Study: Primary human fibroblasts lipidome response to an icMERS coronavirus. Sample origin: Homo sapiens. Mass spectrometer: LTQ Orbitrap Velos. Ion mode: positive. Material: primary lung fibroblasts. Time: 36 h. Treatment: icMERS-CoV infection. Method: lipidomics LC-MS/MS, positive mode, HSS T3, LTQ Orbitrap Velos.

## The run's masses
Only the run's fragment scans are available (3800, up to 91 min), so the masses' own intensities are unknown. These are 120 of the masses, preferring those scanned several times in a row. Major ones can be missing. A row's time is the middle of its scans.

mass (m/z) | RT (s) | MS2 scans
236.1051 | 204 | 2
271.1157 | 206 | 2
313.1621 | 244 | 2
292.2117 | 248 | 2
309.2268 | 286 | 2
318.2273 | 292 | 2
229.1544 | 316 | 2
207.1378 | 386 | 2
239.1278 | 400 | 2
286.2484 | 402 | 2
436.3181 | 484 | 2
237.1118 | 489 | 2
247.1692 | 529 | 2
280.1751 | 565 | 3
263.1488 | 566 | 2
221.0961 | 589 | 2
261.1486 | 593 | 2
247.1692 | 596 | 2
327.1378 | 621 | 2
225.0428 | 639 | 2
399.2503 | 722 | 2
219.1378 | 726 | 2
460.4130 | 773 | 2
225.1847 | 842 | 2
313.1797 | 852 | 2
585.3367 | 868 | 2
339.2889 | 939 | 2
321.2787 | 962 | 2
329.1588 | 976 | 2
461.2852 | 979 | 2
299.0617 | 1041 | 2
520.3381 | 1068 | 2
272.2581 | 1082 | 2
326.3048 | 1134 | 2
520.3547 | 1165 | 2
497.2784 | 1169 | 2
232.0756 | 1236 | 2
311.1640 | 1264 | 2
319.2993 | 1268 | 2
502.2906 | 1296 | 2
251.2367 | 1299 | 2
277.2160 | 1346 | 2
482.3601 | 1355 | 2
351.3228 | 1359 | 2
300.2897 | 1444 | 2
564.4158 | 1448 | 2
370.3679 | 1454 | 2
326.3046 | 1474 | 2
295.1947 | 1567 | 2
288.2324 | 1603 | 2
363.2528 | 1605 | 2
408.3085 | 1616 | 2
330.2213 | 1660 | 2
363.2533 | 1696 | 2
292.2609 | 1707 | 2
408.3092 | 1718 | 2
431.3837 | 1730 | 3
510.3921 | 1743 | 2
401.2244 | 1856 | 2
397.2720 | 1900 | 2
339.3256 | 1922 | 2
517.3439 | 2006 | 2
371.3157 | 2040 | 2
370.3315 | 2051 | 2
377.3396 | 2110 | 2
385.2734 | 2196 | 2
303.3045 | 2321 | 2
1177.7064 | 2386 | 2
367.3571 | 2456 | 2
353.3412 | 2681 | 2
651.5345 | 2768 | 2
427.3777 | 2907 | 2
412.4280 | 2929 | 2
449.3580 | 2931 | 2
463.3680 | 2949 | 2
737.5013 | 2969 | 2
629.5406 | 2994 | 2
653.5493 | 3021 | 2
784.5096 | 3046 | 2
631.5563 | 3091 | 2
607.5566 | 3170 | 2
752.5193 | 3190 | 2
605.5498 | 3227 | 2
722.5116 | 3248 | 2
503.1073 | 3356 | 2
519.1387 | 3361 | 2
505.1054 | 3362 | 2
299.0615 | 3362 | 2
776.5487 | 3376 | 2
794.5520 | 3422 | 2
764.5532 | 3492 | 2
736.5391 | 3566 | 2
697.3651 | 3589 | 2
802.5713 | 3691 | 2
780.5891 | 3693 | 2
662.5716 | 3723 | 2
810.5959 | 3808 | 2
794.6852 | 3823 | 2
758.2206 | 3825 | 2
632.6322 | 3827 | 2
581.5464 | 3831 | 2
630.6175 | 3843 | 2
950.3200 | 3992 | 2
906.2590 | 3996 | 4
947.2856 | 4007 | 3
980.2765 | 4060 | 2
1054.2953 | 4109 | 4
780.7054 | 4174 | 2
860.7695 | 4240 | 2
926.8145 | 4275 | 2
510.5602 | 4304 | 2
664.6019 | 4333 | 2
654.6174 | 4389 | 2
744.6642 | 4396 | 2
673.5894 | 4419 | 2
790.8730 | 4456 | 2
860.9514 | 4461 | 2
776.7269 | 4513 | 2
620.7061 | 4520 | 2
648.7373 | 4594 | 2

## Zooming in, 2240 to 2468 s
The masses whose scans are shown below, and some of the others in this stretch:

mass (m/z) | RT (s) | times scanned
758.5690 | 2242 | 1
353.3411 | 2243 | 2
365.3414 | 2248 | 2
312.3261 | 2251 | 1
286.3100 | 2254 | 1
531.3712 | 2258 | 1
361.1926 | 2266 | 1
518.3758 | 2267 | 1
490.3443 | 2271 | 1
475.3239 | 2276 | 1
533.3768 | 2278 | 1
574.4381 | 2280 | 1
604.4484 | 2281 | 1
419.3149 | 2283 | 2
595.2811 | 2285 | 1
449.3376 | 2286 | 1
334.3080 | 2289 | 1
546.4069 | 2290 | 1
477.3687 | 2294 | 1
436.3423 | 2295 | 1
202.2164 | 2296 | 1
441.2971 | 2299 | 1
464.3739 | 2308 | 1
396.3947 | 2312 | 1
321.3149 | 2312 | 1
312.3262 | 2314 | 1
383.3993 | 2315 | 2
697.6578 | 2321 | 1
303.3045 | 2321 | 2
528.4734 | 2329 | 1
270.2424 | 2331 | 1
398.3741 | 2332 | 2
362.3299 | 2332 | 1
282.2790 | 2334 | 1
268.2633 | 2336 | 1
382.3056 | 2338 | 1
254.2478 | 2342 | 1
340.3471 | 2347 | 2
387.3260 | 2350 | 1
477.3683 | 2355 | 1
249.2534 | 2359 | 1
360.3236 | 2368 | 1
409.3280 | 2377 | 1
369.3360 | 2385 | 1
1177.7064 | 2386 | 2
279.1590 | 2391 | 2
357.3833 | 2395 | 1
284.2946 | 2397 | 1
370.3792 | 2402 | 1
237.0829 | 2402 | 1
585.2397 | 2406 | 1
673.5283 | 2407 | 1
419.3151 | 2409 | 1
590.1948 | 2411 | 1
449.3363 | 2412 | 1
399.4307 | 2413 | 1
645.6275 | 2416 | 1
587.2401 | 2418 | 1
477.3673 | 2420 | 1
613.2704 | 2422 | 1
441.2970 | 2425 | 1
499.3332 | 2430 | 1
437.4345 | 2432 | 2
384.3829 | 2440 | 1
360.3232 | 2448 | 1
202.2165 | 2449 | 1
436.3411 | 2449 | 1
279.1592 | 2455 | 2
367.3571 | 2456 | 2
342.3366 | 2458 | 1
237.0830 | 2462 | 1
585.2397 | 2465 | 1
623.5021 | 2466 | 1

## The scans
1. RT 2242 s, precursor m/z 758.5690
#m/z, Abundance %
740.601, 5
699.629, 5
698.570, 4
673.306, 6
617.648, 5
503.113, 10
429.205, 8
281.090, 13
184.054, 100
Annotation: Ion formula probably C42H81NO8P+. Much of the strong signal is not assigned to this ion.

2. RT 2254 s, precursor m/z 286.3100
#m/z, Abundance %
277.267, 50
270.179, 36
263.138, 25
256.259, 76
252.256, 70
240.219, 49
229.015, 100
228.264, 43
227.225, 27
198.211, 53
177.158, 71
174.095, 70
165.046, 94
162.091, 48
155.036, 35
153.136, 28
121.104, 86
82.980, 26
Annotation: The ion is C18H40NO+. This scan alone may not settle the call. Much of the strong signal is not assigned to this ion.

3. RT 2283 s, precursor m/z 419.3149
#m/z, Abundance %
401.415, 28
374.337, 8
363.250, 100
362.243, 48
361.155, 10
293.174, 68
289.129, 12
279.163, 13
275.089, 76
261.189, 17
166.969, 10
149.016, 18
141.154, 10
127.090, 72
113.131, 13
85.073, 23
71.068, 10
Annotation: Ion formula probably C26H43O4+. This scan alone may not settle the call. Much of the strong signal is not assigned to this ion.

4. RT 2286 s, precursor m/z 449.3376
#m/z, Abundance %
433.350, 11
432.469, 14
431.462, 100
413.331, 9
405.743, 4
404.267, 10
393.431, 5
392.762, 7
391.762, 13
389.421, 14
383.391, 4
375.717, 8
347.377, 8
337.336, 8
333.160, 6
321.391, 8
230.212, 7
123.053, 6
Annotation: Ion formula probably C26H45N2O4+. This scan alone may not settle the call. Much of the strong signal is not assigned to this ion.

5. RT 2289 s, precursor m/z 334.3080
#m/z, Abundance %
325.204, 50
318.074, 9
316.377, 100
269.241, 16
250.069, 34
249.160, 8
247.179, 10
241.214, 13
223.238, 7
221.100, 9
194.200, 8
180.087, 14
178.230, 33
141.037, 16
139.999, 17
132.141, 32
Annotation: Ion formula probably C20H41NNaO+. This ion alone may not settle the call. Much of the strong signal is not assigned to this ion.

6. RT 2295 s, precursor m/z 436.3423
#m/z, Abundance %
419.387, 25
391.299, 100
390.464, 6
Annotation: The ion is C26H46NO4+. This scan alone may not settle the call. Much of the strong signal is not assigned to this ion.

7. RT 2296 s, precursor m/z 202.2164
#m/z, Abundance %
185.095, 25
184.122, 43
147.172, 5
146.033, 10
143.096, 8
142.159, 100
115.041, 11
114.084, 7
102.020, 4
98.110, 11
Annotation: C12H28NO+; most likely C12H27NO as [M+H]+. No structure assigned.

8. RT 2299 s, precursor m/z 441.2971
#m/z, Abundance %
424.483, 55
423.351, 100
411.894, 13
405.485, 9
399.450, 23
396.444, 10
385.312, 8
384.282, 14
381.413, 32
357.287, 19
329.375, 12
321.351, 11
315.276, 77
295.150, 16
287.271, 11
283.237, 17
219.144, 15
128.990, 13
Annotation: Ion formula probably C26H42NaO4+. This ion alone may not settle the call.

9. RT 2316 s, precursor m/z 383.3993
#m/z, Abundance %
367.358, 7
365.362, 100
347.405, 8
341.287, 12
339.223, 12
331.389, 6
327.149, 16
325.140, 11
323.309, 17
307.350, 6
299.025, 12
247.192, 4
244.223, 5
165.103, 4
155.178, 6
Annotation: The ion is C24H51N2O+. This scan alone may not settle the call.

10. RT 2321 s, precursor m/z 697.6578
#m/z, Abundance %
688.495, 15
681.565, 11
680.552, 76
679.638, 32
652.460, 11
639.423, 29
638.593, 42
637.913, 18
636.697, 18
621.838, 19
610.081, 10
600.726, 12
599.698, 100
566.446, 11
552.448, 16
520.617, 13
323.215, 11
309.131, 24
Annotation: The ion is C44H86N2NaO2+. This ion alone may not settle the call. Much of the strong signal is not assigned to this ion.

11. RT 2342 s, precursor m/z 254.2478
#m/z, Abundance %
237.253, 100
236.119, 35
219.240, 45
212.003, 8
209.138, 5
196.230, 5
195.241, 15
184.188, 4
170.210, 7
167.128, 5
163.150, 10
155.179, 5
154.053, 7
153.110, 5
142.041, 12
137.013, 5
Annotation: The ion is C16H32NO+. This scan alone may not settle the call. Much of the strong signal is not assigned to this ion.

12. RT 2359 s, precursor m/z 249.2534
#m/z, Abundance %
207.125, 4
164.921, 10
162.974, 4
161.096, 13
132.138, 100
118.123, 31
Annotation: By mass alone: 132.138 C7H18NO+, 118.123 C6H16NO+.

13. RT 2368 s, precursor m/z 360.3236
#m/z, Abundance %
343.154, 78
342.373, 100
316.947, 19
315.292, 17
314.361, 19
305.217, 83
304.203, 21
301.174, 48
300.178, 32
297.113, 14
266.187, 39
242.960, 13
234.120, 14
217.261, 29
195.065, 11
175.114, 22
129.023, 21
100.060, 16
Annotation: The ion is C22H43NNaO+. This ion alone may not settle the call.

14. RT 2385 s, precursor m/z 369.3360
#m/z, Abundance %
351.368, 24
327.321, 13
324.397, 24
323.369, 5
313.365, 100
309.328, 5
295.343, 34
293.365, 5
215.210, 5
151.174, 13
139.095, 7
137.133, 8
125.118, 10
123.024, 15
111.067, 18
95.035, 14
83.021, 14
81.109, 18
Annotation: The ion is C23H45O3+. This scan alone may not settle the call. Much of the strong signal is not assigned to this ion.

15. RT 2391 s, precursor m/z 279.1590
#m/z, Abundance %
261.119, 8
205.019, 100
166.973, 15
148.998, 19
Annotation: The ion is C16H23O4+. This scan alone may not settle the call. Much of the strong signal is not assigned to this ion.

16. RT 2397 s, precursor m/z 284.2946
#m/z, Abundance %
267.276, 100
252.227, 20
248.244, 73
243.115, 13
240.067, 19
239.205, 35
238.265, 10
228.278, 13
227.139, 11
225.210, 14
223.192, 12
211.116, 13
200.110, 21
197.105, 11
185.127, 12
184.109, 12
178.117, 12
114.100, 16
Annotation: Ion formula probably C18H38NO+. Much of the strong signal is not assigned to this ion.

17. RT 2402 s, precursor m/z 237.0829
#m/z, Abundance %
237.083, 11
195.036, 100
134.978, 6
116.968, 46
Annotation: Likely inorganic or metal-containing ion. Estimated probability 0.93.

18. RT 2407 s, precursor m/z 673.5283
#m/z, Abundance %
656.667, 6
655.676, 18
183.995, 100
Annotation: Ranked ion formulas (unconfirmed): C37H74N2O6P+ 0.11.

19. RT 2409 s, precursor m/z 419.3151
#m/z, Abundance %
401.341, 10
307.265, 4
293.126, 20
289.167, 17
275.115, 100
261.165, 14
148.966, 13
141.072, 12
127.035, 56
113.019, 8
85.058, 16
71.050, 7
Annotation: The ion is C26H43O4+. This scan alone may not settle the call. Much of the strong signal is not assigned to this ion.

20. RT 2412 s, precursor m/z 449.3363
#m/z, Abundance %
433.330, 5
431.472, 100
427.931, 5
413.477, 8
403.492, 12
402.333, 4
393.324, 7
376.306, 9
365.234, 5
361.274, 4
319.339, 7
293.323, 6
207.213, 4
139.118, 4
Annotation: Ion formula probably C26H45N2O4+. This scan alone may not settle the call. Much of the strong signal is not assigned to this ion.

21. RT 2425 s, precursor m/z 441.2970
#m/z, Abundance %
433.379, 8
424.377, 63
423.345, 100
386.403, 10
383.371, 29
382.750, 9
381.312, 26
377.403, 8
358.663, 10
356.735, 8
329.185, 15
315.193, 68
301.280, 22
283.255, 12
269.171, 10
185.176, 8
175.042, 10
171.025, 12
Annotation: The ion is C26H42NaO4+. This ion alone may not settle the call.

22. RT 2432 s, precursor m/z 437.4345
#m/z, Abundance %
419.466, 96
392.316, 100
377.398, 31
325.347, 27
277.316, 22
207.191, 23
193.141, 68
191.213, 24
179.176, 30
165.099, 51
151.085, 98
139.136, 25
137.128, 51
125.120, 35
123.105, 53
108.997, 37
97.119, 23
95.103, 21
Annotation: The ion is C29H57O2+. This scan alone may not settle the call. Much of the strong signal is not assigned to this ion.

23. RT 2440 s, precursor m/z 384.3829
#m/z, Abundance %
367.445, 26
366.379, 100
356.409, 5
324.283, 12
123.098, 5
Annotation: Ion formula probably C24H50NO2+. Much of the strong signal is not assigned to this ion.

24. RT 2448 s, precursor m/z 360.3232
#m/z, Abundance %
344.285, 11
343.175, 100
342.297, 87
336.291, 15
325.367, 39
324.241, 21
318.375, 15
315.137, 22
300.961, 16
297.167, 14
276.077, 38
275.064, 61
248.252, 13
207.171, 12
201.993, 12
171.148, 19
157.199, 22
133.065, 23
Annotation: The ion is C22H43NNaO+. This ion alone may not settle the call.

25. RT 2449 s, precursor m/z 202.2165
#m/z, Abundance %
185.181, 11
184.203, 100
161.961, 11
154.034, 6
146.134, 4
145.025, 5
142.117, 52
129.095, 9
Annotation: Ion formula probably C12H28NO+. This scan alone may not settle the call.

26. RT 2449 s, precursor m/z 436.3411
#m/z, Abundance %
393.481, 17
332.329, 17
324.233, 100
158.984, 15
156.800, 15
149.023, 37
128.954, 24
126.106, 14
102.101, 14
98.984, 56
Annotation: Ion formula probably C26H46NO4+. This scan alone may not settle the call.

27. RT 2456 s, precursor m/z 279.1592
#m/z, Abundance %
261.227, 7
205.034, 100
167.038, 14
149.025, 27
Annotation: The ion is C16H23O4+. This scan alone may not settle the call. Much of the strong signal is not assigned to this ion.

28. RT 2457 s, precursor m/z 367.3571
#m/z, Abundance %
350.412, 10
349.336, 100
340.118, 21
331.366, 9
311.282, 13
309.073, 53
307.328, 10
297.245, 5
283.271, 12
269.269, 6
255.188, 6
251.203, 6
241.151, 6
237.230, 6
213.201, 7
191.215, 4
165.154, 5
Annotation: The ion is C24H47O2+. This scan alone may not settle the call. Much of the strong signal is not assigned to this ion.

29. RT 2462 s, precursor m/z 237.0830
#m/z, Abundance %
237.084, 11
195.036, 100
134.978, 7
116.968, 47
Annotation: Likely inorganic or metal-containing ion. Estimated probability 0.93.

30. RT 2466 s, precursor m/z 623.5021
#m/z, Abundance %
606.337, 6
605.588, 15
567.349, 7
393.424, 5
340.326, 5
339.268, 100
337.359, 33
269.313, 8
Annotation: Ion formula probably C41H67O4+.
Peak formulas, by exact mass: 339.268 = C24H35O+

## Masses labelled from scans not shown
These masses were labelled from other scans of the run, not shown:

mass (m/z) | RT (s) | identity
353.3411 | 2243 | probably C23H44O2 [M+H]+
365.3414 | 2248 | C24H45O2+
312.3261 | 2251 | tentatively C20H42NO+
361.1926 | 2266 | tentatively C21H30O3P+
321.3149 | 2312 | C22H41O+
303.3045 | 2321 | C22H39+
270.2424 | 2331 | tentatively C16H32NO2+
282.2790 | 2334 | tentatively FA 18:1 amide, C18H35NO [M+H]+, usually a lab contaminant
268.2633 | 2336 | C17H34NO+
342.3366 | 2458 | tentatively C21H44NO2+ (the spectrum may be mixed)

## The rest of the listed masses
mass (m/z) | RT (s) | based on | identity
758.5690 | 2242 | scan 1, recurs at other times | tentatively C42H81NO8P+ (the spectrum may be mixed) (perhaps background, or a peak's tail)
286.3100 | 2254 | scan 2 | probably C18H40NO+ (the spectrum may be mixed)
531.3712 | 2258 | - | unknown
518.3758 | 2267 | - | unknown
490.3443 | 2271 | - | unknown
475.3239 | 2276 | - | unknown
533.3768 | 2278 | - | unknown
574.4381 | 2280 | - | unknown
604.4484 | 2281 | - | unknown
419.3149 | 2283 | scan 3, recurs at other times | tentatively C26H43O4+ (the spectrum may be mixed) (perhaps background, or a peak's tail)
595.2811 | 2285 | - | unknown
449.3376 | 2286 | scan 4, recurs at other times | tentatively C26H45N2O4+ (the spectrum may be mixed) (perhaps background, or a peak's tail)
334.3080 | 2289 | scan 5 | tentatively C20H41NNaO+ (the spectrum may be mixed)
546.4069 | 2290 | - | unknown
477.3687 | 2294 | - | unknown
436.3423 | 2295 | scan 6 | probably C26H46NO4+ (the spectrum may be mixed)
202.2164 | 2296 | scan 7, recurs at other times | probably C12H27NO [M+H]+ (perhaps background, or a peak's tail)
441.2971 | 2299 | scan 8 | tentatively C26H42NaO4+
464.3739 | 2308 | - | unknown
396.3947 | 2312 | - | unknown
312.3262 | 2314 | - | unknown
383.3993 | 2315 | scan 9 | probably C24H51N2O+
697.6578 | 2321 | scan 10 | probably C44H86N2NaO2+ (the spectrum may be mixed)
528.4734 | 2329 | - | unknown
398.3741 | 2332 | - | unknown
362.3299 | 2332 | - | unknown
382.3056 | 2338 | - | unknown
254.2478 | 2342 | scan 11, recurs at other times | probably C16H32NO+ (the spectrum may be mixed) (perhaps background, or a peak's tail)
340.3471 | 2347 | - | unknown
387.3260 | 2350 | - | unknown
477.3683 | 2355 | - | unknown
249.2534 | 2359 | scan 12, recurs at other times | unknown (perhaps background, or a peak's tail)
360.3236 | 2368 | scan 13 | probably C22H43NNaO+
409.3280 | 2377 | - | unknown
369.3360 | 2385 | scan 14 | probably C23H45O3+ (the spectrum may be mixed)
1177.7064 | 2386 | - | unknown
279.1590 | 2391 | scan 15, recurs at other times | probably C16H23O4+ (the spectrum may be mixed) (perhaps background, or a peak's tail)
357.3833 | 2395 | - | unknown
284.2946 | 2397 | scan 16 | tentatively C18H38NO+ (the spectrum may be mixed)
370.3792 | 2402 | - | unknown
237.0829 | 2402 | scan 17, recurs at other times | probably an inorganic or metal-containing ion (perhaps background, or a peak's tail)
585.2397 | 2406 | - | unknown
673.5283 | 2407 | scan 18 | unknown
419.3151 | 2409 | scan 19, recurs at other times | probably C26H43O4+ (the spectrum may be mixed) (perhaps background, or a peak's tail)
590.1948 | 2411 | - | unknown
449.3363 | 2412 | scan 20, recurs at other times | tentatively C26H45N2O4+ (the spectrum may be mixed) (perhaps background, or a peak's tail)
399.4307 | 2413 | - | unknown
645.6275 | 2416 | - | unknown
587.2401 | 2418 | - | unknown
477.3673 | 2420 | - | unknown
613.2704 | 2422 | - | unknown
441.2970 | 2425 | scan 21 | probably C26H42NaO4+
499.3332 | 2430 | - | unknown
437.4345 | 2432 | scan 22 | probably C29H57O2+ (the spectrum may be mixed)
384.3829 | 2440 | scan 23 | tentatively C24H50NO2+ (the spectrum may be mixed)
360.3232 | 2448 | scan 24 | probably C22H43NNaO+
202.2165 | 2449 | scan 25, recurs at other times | tentatively C12H28NO+ (perhaps background, or a peak's tail)
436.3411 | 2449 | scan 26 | tentatively C26H46NO4+
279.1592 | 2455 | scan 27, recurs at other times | probably C16H23O4+ (the spectrum may be mixed) (perhaps background, or a peak's tail)
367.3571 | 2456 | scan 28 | probably C24H47O2+ (the spectrum may be mixed)
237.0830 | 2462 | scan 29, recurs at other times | probably an inorganic or metal-containing ion (perhaps background, or a peak's tail)
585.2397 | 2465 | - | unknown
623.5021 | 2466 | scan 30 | tentatively C41H67O4+